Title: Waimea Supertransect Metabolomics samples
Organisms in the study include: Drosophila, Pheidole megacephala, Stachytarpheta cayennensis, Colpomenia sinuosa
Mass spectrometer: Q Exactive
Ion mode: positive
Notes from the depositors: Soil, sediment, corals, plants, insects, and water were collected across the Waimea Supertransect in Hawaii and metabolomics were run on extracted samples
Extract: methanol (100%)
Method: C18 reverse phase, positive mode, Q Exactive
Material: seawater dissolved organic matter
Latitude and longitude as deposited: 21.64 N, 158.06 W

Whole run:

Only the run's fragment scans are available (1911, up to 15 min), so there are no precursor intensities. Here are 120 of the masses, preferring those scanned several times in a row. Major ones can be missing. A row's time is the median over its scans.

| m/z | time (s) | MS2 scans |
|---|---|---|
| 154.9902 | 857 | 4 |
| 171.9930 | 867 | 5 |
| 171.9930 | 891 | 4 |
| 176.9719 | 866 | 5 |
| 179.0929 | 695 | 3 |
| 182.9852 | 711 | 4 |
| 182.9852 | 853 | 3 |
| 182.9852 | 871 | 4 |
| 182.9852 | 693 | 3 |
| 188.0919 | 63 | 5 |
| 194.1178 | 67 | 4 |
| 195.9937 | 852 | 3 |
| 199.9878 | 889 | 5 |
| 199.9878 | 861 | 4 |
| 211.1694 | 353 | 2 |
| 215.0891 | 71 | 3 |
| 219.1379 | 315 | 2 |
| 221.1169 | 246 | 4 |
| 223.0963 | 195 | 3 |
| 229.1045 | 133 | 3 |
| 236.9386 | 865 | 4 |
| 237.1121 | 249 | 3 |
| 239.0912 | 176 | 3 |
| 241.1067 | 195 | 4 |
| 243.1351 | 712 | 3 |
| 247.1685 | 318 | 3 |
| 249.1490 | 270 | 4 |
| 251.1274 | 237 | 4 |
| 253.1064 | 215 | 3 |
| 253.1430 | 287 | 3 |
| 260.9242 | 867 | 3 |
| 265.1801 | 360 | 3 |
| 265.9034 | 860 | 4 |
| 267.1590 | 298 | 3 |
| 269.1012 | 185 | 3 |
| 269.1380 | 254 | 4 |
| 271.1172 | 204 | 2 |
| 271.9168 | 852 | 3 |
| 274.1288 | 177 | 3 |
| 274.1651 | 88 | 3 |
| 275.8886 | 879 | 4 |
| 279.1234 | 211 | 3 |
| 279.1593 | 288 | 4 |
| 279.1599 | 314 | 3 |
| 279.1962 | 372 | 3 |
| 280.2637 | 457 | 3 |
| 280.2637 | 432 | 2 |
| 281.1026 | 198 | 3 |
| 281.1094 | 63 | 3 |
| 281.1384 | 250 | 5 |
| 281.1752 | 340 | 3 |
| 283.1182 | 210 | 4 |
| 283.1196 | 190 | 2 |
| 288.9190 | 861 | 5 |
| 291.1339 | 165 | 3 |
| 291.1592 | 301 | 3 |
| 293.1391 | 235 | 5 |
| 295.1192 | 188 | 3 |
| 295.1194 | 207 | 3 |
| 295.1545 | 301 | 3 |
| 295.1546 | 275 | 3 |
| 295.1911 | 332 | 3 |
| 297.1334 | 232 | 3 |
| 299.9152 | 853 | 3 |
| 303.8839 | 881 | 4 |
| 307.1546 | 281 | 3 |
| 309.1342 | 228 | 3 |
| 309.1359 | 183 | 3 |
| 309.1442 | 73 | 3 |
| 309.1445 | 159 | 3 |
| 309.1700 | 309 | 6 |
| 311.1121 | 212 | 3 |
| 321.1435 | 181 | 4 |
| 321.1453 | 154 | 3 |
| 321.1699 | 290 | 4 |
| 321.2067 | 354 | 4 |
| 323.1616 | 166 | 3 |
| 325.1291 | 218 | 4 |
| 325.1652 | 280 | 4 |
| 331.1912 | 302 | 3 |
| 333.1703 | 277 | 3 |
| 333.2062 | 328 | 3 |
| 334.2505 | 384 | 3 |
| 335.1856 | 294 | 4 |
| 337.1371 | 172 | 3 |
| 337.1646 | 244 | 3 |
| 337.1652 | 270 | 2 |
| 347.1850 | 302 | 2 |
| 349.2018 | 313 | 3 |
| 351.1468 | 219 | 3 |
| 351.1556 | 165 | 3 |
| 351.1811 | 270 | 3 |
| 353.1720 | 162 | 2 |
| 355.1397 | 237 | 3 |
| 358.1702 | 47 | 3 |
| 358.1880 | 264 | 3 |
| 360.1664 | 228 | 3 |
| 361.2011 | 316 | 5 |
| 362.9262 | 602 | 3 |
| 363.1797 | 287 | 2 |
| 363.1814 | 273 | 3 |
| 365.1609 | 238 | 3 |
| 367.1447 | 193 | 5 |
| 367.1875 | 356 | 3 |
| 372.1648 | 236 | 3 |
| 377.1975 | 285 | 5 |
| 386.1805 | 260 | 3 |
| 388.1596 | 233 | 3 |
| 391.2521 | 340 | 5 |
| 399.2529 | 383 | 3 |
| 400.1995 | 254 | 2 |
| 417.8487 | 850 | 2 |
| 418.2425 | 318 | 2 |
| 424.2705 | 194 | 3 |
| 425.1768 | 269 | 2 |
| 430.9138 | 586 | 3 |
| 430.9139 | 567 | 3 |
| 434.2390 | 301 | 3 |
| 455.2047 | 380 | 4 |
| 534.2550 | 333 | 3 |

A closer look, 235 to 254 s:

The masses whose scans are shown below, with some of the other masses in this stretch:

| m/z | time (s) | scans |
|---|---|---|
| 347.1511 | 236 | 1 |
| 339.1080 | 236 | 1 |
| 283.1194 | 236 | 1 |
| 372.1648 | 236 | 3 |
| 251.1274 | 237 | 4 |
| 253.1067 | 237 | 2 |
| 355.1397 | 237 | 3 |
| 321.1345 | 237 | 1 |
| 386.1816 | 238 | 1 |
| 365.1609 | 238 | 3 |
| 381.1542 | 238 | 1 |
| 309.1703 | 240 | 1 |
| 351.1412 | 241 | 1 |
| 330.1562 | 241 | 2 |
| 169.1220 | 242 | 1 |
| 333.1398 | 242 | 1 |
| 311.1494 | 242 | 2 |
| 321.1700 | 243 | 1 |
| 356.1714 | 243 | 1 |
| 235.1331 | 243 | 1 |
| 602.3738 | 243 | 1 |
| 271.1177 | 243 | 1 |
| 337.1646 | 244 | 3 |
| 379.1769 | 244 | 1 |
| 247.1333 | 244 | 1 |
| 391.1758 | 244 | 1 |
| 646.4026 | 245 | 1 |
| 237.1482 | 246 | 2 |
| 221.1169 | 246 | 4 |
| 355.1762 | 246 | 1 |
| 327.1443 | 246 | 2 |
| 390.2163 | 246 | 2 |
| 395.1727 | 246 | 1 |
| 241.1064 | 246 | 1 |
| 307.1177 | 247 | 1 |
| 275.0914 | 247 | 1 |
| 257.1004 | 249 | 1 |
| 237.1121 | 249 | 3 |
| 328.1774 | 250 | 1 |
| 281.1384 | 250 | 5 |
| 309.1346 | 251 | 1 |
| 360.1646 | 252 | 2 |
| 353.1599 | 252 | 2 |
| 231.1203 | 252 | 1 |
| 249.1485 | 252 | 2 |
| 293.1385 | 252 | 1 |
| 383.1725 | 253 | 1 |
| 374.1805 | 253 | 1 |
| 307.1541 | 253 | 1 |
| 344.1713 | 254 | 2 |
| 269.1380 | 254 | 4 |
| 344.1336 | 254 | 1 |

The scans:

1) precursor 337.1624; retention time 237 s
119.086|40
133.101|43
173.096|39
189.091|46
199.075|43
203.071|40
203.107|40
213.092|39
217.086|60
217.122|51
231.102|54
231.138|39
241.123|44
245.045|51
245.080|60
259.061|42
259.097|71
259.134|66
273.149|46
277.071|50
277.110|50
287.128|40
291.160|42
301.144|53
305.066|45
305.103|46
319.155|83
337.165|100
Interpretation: The ion is C18H25O6+.
Peak assignments: 119.086 C9H11+; 133.101 C10H13+; 173.096 C12H13O+ (C6H12O5 lost); 189.091 C12H13O2+ (C6H12O4 lost); 203.071 C12H11O3+ (C6H14O3 lost); 203.107 C13H15O2+ (C5H10O4 lost); 217.122 C14H17O2+ (C4H8O4 lost); 231.102 C14H15O3+ (C4H10O3 lost); 241.123 C16H17O2+; 259.097 C15H15O4+; 259.134 C16H19O3+ (C2H6O3 lost); 273.149 C17H21O3+ (CH2O2 + H2O lost); 287.128 C17H19O4+; 291.160 C17H23O4+ (CH2O2 lost); 301.144 C18H21O4+ (2 H2O lost); 319.155 C18H23O5+ (H2O lost); 337.165 C18H25O6+ precursor

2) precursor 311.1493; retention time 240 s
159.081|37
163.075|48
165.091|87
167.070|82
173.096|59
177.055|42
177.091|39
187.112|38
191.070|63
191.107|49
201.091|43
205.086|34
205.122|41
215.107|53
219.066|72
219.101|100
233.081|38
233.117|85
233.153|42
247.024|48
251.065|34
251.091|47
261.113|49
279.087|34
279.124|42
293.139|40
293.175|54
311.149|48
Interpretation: The ion is C16H23O6+.
Peak assignments: 159.081 C11H11O+ (C5H12O5 lost); 163.075 C10H11O2+ (C6H12O4 lost); 165.091 C10H13O2+ (C6H10O4 lost); 167.070 C9H11O3+ (C7H12O3 lost); 173.096 C12H13O+ (C4H10O5 lost); 177.055 C10H9O3+ (C6H14O3 lost); 177.091 C11H13O2+ (C5H10O4 lost); 187.112 C13H15O+ (C3H8O5 lost); 191.070 C11H11O3+ (C5H12O3 lost); 191.107 C12H15O2+ (C4H8O4 lost); 201.091 C13H13O2+; 205.086 C12H13O3+ (C4H10O3 lost); 205.122 C13H17O2+ (C3H6O4 lost); 215.107 C14H15O2+; 233.081 C13H13O4+; 233.117 C14H17O3+ (C2H6O3 lost); 251.091 C13H15O5+ (C3H8O lost); 261.113 C15H17O4+; 279.124 C15H19O5+ (CH4O lost); 293.139 C16H21O5+ (H2O lost); 311.149 C16H23O6+ precursor

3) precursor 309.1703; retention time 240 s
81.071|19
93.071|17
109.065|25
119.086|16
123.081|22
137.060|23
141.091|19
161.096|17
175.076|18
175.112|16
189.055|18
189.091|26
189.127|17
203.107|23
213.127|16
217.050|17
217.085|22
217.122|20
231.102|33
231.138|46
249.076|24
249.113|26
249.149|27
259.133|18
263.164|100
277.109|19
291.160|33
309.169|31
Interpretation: Ion formula probably C17H25O5+.
Peak assignments: 81.071 C6H9+; 93.071 C7H9+; 109.065 C7H9O+; 119.086 C9H11+ (C8H14O5 lost); 123.081 C8H11O+ (C9H14O4 lost); 137.060 C8H9O2+ (C9H16O3 lost); 141.091 C8H13O2+ (C9H12O3 lost); 161.096 C11H13O+ (C6H12O4 lost); 175.076 C11H11O2+ (C6H14O3 lost); 175.112 C12H15O+ (C5H10O4 lost); 189.091 C12H13O2+ (C5H12O3 lost); 189.127 C13H17O+ (C4H8O4 lost); 203.107 C13H15O2+ (C4H10O3 lost); 213.127 C15H17O+; 231.102 C14H15O3+; 231.138 C15H19O2+ (C2H6O3 lost); 249.113 C14H17O4+ (C3H8O lost); 249.149 C15H21O3+ (C2H4O2 lost); 259.133 C16H19O3+; 263.164 C16H23O3+ (CH2O2 lost); 291.160 C17H23O4+ (H2O lost); 309.169 C17H25O5+ precursor

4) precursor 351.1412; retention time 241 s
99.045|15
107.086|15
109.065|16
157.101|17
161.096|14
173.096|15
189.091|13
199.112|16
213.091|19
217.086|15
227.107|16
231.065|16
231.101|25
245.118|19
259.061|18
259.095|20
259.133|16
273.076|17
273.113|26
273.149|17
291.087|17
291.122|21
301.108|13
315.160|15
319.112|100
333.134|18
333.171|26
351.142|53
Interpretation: Ion formula probably C16H24NaO7+.
Peak assignments: 99.045 C5H7O2+; 107.086 C8H11+; 109.065 C7H9O+; 157.101 C12H13+; 161.096 C11H13O+ (C5H11NaO6 lost); 173.096 C12H13O+; 199.112 C14H15O+; 213.091 C14H13O2+; 217.086 C13H13O3+; 227.107 C15H15O2+; 231.065 C13H11O4+; 231.101 C12H16NaO3+ (C4H8O4 lost); 245.118 C15H17O3+; 259.095 C13H16NaO4+ (C3H8O3 lost); 259.133 C16H19O3+; 273.113 C16H17O4+; 291.122 C14H20NaO5+ (C2H4O2 lost); 351.142 C16H24NaO7+ precursor

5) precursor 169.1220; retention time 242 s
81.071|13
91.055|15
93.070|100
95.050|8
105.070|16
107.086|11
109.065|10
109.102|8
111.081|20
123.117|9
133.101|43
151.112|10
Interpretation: C10H17O2+; most likely C10H16O2 as [M+H]+. No structure assigned.
Peak assignments: 81.071 C6H9+ (C4H8O2 lost); 91.055 C7H7+; 93.070 C7H9+ (C3H8O2 lost); 95.050 C6H7O+ (C4H10O lost); 105.070 C8H9+; 107.086 C8H11+ (C2H6O2 lost); 109.065 C7H9O+ (C3H8O lost); 109.102 C8H13+ (C2H4O2 lost); 111.081 C7H11O+ (C3H6O lost); 123.117 C9H15+ (CH2O2 lost); 133.101 C10H13+ (2 H2O lost); 151.112 C10H15O+ (H2O lost)

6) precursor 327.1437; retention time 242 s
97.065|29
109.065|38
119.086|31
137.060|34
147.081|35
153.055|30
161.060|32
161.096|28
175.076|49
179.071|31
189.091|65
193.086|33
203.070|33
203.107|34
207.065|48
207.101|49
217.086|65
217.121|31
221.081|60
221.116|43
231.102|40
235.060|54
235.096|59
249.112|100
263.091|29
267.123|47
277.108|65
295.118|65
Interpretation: C16H23O7+; most likely C16H22O7 as [M+H]+. No structure assigned.
Ranked candidates for C16H22O7 [M+H]+: Boletunone A, COCC1=CCC2(C)C(O)C3C(C)COC(=O)C3OC2(O)C1=O (0.11); COC(=O)C1=CCCC2(C)OC2C2OC(=O)C(C)C2C(O)C1O (0.08); COC1C2OC(=O)C(C2(O)C(C)C)C2(O)C3OC3C3(CO3)C12C (in silico) (0.05); COCC1=CCC2(C(O)C1=O)C1C(C)COC(=O)C1OC2(C)O (0.04); none of these (0.72)
Peak assignments: 97.065 C6H9O+; 109.065 C7H9O+; 119.086 C9H11+; 137.060 C8H9O2+ (C8H14O5 lost); 147.081 C10H11O+ (C6H12O6 lost); 153.055 C8H9O3+ (C8H14O4 lost); 161.060 C10H9O2+ (C6H14O5 lost); 161.096 C11H13O+ (C5H10O6 lost); 175.076 C11H11O2+ (C5H12O5 lost); 179.071 C10H11O3+ (C6H12O4 lost); 189.091 C12H13O2+ (C4H10O5 lost); 193.086 C11H13O3+ (C5H10O4 lost); 203.107 C13H15O2+ (C3H8O5 lost); 207.065 C11H11O4+ (C5H12O3 lost); 207.101 C12H15O3+ (C4H8O4 lost); 217.086 C13H13O3+; 221.081 C12H13O4+ (C4H10O3 lost); 231.102 C14H15O3+; 235.096 C13H15O4+ (C3H8O3 lost); 249.112 C14H17O4+ (C2H6O3 lost); 267.123 C14H19O5+ (C2H4O2 lost); 277.108 C15H17O5+; 295.118 C15H19O6+ (CH4O lost)

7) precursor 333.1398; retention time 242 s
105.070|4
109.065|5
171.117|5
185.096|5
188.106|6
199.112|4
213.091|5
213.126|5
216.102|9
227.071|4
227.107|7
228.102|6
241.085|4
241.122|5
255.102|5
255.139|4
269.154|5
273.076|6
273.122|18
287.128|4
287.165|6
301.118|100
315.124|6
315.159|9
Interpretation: Likely metal adduct ion.

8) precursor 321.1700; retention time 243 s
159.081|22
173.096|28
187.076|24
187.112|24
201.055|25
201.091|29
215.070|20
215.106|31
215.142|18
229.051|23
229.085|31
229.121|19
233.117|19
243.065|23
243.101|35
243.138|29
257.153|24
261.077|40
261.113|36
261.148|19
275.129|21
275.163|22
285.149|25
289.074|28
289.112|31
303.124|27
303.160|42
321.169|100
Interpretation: The ion is C18H25O5+. A better scan would help confirm this.
Peak assignments: 159.081 C11H11O+ (C7H14O4 lost); 173.096 C12H13O+ (C6H12O4 lost); 187.076 C12H11O2+ (C6H14O3 lost); 187.112 C13H15O+ (C5H10O4 lost); 201.091 C13H13O2+ (C5H12O3 lost); 233.117 C14H17O3+ (C4H8O2 lost); 243.101 C15H15O3+; 243.138 C16H19O2+ (C2H6O3 lost); 261.113 C15H17O4+ (C3H8O lost); 275.129 C16H19O4+ (C2H6O lost); 285.149 C18H21O3+ (2 H2O lost); 303.160 C18H23O4+ (H2O lost); 321.169 C18H25O5+ precursor

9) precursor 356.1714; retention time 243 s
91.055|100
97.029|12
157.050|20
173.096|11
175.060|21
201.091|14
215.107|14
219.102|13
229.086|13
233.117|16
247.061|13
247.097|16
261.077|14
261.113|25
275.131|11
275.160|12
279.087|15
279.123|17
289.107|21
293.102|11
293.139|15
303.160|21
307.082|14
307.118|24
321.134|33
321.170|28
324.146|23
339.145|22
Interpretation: The ion is C17H26NO7+.
Peak assignments: 91.055 C7H7+; 97.029 C5H5O2+; 157.050 C7H9O4+ (C10H17NO3 lost); 173.096 C12H13O+ (C5H13NO6 lost); 175.060 C7H11O5+ (C10H15NO2 lost); 215.107 C14H15O2+; 219.102 C13H15O3+ (C4H11NO4 lost); 229.086 C14H13O3+; 233.117 C14H17O3+ (C3H9NO4 lost); 247.097 C14H15O4+; 261.077 C14H13O5+; 261.113 C15H17O4+; 279.087 C14H15O6+; 279.123 C15H19O5+ (C2H7NO2 lost); 289.107 C16H17O5+; 293.102 C15H17O6+; 293.139 C16H21O5+ (CH5NO2 lost); 307.118 C16H19O6+; 321.134 C17H21O6+ (H2O + NH3 lost); 324.146 C16H22NO6+ (CH4O lost); 339.145 C17H23O7+ (NH3 lost)

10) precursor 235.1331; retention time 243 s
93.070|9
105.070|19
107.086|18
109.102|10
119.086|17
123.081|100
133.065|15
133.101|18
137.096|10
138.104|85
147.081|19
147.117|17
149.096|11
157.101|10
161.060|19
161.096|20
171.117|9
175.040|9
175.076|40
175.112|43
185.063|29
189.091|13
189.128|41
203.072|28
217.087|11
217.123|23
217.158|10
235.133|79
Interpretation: The ion is C14H19O3+.
Peak assignments: 93.070 C7H9+ (C7H10O3 lost); 105.070 C8H9+ (C6H10O3 lost); 107.086 C8H11+ (C6H8O3 lost); 109.102 C8H13+ (C6H6O3 lost); 119.086 C9H11+ (C5H8O3 lost); 123.081 C8H11O+ (C6H8O2 lost); 133.065 C9H9O+ (C5H10O2 lost); 133.101 C10H13+ (C4H6O3 lost); 137.096 C9H13O+ (C5H6O2 lost); 147.081 C10H11O+ (C4H8O2 lost); 147.117 C11H15+ (C3H4O3 lost); 149.096 C10H13O+ (C4H6O2 lost); 157.101 C12H13+ (C2H6O3 lost); 161.060 C10H9O2+ (C4H10O lost); 161.096 C11H13O+ (C3H6O2 lost); 171.117 C13H15+ (CH2O2 + H2O lost); 175.076 C11H11O2+ (C3H8O lost); 175.112 C12H15O+ (C2H4O2 lost); 189.091 C12H13O2+ (C2H6O lost); 189.128 C13H17O+ (CH2O2 lost); 217.123 C14H17O2+ (H2O lost); 235.133 C14H19O3+ precursor

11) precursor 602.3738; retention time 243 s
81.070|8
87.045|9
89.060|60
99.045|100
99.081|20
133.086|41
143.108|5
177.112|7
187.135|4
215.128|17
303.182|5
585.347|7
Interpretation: C27H56NO13+; most likely C27H52O13 as [M+NH4]+. No structure assigned.
Peak assignments: 81.070 C6H9+; 87.045 C4H7O2+; 89.060 C4H9O2+; 99.045 C5H7O2+; 99.081 C6H11O+; 133.086 C6H13O3+; 143.108 C8H15O2+; 177.112 C8H17O4+; 215.128 C11H19O4+; 303.182 C15H27O6+

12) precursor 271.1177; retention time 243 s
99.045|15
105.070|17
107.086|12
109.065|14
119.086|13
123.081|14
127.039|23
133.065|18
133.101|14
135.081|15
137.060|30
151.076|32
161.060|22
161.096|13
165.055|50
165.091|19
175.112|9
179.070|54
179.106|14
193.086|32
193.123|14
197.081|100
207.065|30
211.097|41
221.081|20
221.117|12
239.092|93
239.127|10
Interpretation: C13H19O6+; most likely C13H18O6 as [M+H]+. No structure assigned.
Peak assignments: 99.045 C5H7O2+ (C8H12O4 lost); 105.070 C8H9+ (C5H10O6 lost); 107.086 C8H11+ (C5H8O6 lost); 109.065 C7H9O+ (C6H10O5 lost); 119.086 C9H11+ (C4H8O6 lost); 123.081 C8H11O+ (C5H8O5 lost); 127.039 C6H7O3+ (C7H12O3 lost); 133.065 C9H9O+ (C4H10O5 lost); 133.101 C10H13+ (C3H6O6 lost); 135.081 C9H11O+ (C4H8O5 lost); 137.060 C8H9O2+ (C5H10O4 lost); 151.076 C9H11O2+ (C4H8O4 lost); 161.060 C10H9O2+; 161.096 C11H13O+ (C2H6O5 lost); 165.055 C9H9O3+ (C4H10O3 lost); 165.091 C10H13O2+ (C3H6O4 lost); 175.112 C12H15O+ (CH4O5 lost); 179.070 C10H11O3+ (C3H8O3 lost); 179.106 C11H15O2+ (C2H4O4 lost); 193.086 C11H13O3+ (C2H6O3 lost); 193.123 C12H17O2+ (CH2O4 lost); 197.081 C10H13O4+ (C3H6O2 lost); 207.065 C11H11O4+; 211.097 C11H15O4+ (C2H4O2 lost); 221.081 C12H13O4+; 239.092 C12H15O5+ (CH4O lost)

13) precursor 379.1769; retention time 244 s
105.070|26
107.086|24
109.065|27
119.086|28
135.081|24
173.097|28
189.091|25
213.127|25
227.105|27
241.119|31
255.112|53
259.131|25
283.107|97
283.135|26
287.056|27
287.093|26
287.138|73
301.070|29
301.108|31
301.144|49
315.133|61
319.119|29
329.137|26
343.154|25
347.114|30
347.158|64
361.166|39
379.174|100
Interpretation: The ion is C20H27O7+. A better scan would help confirm this.

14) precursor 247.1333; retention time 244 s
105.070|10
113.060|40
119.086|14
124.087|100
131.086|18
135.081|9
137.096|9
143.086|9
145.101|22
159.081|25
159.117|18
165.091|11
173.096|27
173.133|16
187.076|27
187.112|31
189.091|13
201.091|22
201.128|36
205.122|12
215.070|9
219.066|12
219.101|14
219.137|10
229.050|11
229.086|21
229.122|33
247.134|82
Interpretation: The ion is C15H19O3+.
Peak assignments: 105.070 C8H9+ (C7H10O3 lost); 113.060 C6H9O2+ (C9H10O lost); 119.086 C9H11+ (C6H8O3 lost); 131.086 C10H11+ (C5H8O3 lost); 135.081 C9H11O+ (C6H8O2 lost); 137.096 C9H13O+ (C6H6O2 lost); 143.086 C11H11+ (C4H8O3 lost); 145.101 C11H13+ (C4H6O3 lost); 159.081 C11H11O+ (C4H8O2 lost); 159.117 C12H15+ (C3H4O3 lost); 165.091 C10H13O2+ (C5H6O lost); 173.096 C12H13O+ (C3H6O2 lost); 173.133 C13H17+ (C2H2O3 lost); 187.076 C12H11O2+ (C3H8O lost); 187.112 C13H15O+ (C2H4O2 lost); 189.091 C12H13O2+ (C3H6O lost); 201.091 C13H13O2+ (C2H6O lost); 201.128 C14H17O+ (CH2O2 lost); 205.122 C13H17O2+ (C2H2O lost); 229.122 C15H17O2+ (H2O lost); 247.134 C15H19O3+ precursor

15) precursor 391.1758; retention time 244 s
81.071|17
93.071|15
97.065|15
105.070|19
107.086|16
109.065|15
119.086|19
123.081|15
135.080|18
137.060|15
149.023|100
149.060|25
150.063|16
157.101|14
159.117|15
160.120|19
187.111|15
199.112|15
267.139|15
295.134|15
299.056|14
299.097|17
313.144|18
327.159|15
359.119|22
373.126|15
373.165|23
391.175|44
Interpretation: Ion formula probably C21H27O7+.
Peak assignments: 81.071 C6H9+; 93.071 C7H9+; 97.065 C6H9O+; 105.070 C8H9+; 107.086 C8H11+; 109.065 C7H9O+; 119.086 C9H11+; 123.081 C8H11O+; 135.080 C9H11O+; 137.060 C8H9O2+; 149.023 C8H5O3+; 149.060 C9H9O2+; 157.101 C12H13+; 159.117 C12H15+; 199.112 C14H15O+ (C7H12O6 lost); 267.139 C18H19O2+ (C3H8O5 lost); 295.134 C19H19O3+; 313.144 C19H21O4+ (C2H6O3 lost); 327.159 C20H23O4+ (CH2O2 + H2O lost); 373.165 C21H25O6+ (H2O lost); 391.175 C21H27O7+ precursor

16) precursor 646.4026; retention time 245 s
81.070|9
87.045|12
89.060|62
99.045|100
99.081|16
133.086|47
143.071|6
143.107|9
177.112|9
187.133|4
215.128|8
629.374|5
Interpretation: C29H60NO14+; most likely C29H56O14 as [M+NH4]+. No structure assigned. Likely class: Carboxylic acids and derivatives.
Ranked candidates for C29H56O14 [M+NH4]+: C#CCOCCOCCOCCOCCOCCOCCOCCOCCOCCOCCOCCOCCOCCO (0.21); none of these (0.79)
Peak assignments: 81.070 C6H9+; 87.045 C4H7O2+; 89.060 C4H9O2+; 99.045 C5H7O2+; 99.081 C6H11O+; 133.086 C6H13O3+; 143.071 C7H11O3+; 143.107 C8H15O2+; 177.112 C8H17O4+; 187.133 C10H19O3+; 215.128 C11H19O4+; 629.374 C29H57O14+ (NH3 lost)

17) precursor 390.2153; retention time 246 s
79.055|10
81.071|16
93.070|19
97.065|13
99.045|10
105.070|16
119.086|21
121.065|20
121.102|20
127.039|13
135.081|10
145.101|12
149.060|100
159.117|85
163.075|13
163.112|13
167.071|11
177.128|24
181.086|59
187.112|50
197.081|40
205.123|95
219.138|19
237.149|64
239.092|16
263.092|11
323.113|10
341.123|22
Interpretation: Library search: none. No formula scored well. By mass alone: 159.117 C12H15+, 145.101 C11H13+, 121.102 C9H13+, 121.065 C8H9O+, 119.086 C9H11+, 105.070 C8H9+, 99.045 C5H7O2+, 97.065 C6H9O+, 93.070 C7H9+, 81.071 C6H9+, 79.055 C6H7+.

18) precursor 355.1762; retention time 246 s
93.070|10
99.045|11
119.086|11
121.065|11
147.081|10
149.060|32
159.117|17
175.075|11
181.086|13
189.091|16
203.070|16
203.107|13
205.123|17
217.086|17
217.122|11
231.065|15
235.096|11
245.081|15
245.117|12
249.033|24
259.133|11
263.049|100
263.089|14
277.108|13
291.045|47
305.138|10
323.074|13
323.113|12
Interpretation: Likely calcium adduct ion: CaC15H32O5Na+.

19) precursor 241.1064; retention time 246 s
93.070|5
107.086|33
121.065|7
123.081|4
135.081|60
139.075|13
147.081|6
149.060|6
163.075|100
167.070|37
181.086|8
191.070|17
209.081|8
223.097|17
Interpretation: C12H17O5+; most likely C12H16O5 as [M+H]+. No structure assigned.
Peak assignments: 93.070 C7H9+ (C5H8O5 lost); 107.086 C8H11+ (C4H6O5 lost); 121.065 C8H9O+ (C4H8O4 lost); 123.081 C8H11O+ (C4H6O4 lost); 135.081 C9H11O+ (C3H6O4 lost); 139.075 C8H11O2+ (C4H6O3 lost); 147.081 C10H11O+ (C2H6O4 lost); 149.060 C9H9O2+ (C3H8O3 lost); 163.075 C10H11O2+ (C2H6O3 lost); 167.070 C9H11O3+ (C3H6O2 lost); 181.086 C10H13O3+ (C2H4O2 lost); 191.070 C11H11O3+; 209.081 C11H13O4+ (CH4O lost); 223.097 C12H15O4+ (H2O lost)

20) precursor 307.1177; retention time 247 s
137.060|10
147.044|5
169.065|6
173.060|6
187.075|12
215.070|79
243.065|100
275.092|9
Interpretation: The ion is C16H19O6+.
Peak assignments: 137.060 C8H9O2+ (C8H10O4 lost); 147.044 C9H7O2+ (C7H12O4 lost); 169.065 C12H9O+ (C4H10O5 lost); 173.060 C11H9O2+ (C5H10O4 lost); 187.075 C12H11O2+ (C4H8O4 lost); 215.070 C13H11O3+ (C3H8O3 lost); 243.065 C14H11O4+; 275.092 C15H15O5+ (CH4O lost)

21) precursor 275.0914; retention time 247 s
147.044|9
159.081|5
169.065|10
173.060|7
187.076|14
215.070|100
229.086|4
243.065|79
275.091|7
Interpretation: The ion is C15H15O5+.
Peak assignments: 147.044 C9H7O2+ (C6H8O3 lost); 159.081 C11H11O+ (C4H4O4 lost); 169.065 C12H9O+ (C3H6O4 lost); 173.060 C11H9O2+ (C4H6O3 lost); 187.076 C12H11O2+ (C3H4O3 lost); 215.070 C13H11O3+ (C2H4O2 lost); 229.086 C14H13O3+ (CH2O2 lost); 243.065 C14H11O4+ (CH4O lost); 275.091 C15H15O5+ precursor

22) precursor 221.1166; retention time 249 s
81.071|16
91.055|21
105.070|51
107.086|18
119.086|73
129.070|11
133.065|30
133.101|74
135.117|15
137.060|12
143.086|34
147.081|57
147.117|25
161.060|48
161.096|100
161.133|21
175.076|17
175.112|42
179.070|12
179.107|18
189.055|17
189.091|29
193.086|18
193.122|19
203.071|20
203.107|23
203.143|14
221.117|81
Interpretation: The ion is C13H17O3+.
Peak assignments: 81.071 C6H9+ (C7H8O3 lost); 91.055 C7H7+ (C6H10O3 lost); 105.070 C8H9+ (C5H8O3 lost); 107.086 C8H11+ (C5H6O3 lost); 119.086 C9H11+ (C4H6O3 lost); 129.070 C10H9+ (C3H8O3 lost); 133.065 C9H9O+ (C4H8O2 lost); 133.101 C10H13+ (C3H4O3 lost); 135.117 C10H15+ (C3H2O3 lost); 137.060 C8H9O2+ (C5H8O lost); 143.086 C11H11+ (C2H6O3 lost); 147.081 C10H11O+ (C3H6O2 lost); 147.117 C11H15+ (C2H2O3 lost); 161.060 C10H9O2+ (C3H8O lost); 161.096 C11H13O+ (C2H4O2 lost); 175.076 C11H11O2+ (C2H6O lost); 175.112 C12H15O+ (CH2O2 lost); 179.070 C10H11O3+ (C3H6 lost); 179.107 C11H15O2+ (C2H2O lost); 193.086 C11H13O3+ (C2H4 lost); 193.122 C12H17O2+ (CO lost); 203.107 C13H15O2+ (H2O lost); 221.117 C13H17O3+ precursor

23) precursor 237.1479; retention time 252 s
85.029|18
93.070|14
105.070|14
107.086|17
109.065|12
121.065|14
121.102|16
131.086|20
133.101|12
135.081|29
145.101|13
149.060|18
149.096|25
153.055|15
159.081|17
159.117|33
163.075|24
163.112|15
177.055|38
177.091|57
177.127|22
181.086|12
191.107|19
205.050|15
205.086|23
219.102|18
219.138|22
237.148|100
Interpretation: C14H21O3+; most likely C14H20O3 as [M+H]+. No structure assigned.
Peak assignments: 85.029 C4H5O2+ (C10H16O lost); 93.070 C7H9+ (C7H12O3 lost); 105.070 C8H9+ (C6H12O3 lost); 107.086 C8H11+ (C6H10O3 lost); 109.065 C7H9O+ (C7H12O2 lost); 121.065 C8H9O+ (C6H12O2 lost); 121.102 C9H13+ (C5H8O3 lost); 131.086 C10H11+ (C4H10O3 lost); 133.101 C10H13+ (C4H8O3 lost); 135.081 C9H11O+ (C5H10O2 lost); 145.101 C11H13+ (C3H8O3 lost); 149.060 C9H9O2+ (C5H12O lost); 149.096 C10H13O+ (C4H8O2 lost); 153.055 C8H9O3+ (C6H12 lost); 159.081 C11H11O+; 159.117 C12H15+ (C2H6O3 lost); 163.075 C10H11O2+ (C4H10O lost); 163.112 C11H15O+ (C3H6O2 lost); 177.091 C11H13O2+ (C3H8O lost); 177.127 C12H17O+ (C2H4O2 lost); 181.086 C10H13O3+ (C4H8 lost); 191.107 C12H15O2+ (C2H6O lost); 219.138 C14H19O2+ (H2O lost); 237.148 C14H21O3+ precursor

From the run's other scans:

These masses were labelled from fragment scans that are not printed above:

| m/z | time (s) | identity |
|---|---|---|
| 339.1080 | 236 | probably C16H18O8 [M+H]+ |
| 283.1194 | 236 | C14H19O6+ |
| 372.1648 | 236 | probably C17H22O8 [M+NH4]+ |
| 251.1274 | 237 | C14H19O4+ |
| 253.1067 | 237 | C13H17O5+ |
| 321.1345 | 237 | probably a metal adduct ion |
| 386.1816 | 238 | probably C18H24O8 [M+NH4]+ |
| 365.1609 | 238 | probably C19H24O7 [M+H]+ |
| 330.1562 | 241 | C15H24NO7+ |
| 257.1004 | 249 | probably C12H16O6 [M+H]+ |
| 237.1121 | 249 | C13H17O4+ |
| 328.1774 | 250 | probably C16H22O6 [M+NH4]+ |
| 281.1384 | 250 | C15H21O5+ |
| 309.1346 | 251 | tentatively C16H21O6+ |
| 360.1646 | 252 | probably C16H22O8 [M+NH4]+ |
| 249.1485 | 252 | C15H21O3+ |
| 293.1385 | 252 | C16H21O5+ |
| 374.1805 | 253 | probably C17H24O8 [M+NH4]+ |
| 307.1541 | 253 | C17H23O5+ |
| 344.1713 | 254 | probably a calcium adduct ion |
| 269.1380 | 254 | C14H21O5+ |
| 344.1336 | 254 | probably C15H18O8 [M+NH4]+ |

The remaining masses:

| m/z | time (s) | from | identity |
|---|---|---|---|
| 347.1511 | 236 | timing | probably [M+H-H2O]+ of the molecule that gives 365.1609 (C19H24O7) |
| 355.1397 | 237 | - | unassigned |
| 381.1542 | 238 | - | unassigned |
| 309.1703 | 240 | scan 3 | tentatively C17H25O5+ |
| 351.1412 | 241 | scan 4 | tentatively C16H24NaO7+ |
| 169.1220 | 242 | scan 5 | probably C10H16O2 [M+H]+ |
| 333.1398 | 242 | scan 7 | probably a metal adduct ion |
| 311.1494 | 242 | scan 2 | C16H23O6+ |
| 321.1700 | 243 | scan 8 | probably C18H25O5+ |
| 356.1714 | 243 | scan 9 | C17H26NO7+ |
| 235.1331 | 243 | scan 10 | C14H19O3+ |
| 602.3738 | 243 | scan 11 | probably C27H52O13 [M+NH4]+ |
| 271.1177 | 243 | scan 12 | probably C13H18O6 [M+H]+ |
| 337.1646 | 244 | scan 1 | C18H25O6+ |
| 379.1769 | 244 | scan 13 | probably C20H27O7+ |
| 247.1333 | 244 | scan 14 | C15H19O3+ |
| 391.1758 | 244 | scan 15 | tentatively C21H27O7+ |
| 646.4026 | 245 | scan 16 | probably C29H56O14 [M+NH4]+ |
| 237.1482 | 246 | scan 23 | probably C14H20O3 [M+H]+ |
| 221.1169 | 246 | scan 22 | C13H17O3+ |
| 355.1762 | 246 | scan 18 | probably a calcium adduct ion |
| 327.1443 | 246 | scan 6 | probably C16H22O7 [M+H]+ |
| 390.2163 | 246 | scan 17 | unassigned |
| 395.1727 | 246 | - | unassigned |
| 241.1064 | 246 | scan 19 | probably C12H16O5 [M+H]+ |
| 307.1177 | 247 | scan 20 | C16H19O6+ |
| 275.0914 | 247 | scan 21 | C15H15O5+ |
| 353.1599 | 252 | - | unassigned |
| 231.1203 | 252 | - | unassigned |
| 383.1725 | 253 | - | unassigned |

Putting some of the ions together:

- At 238 s, 2 masses probably come from one molecule, C19H24O7: 365.1609 [M+H]+ and 347.1511 [M+H-H2O]+.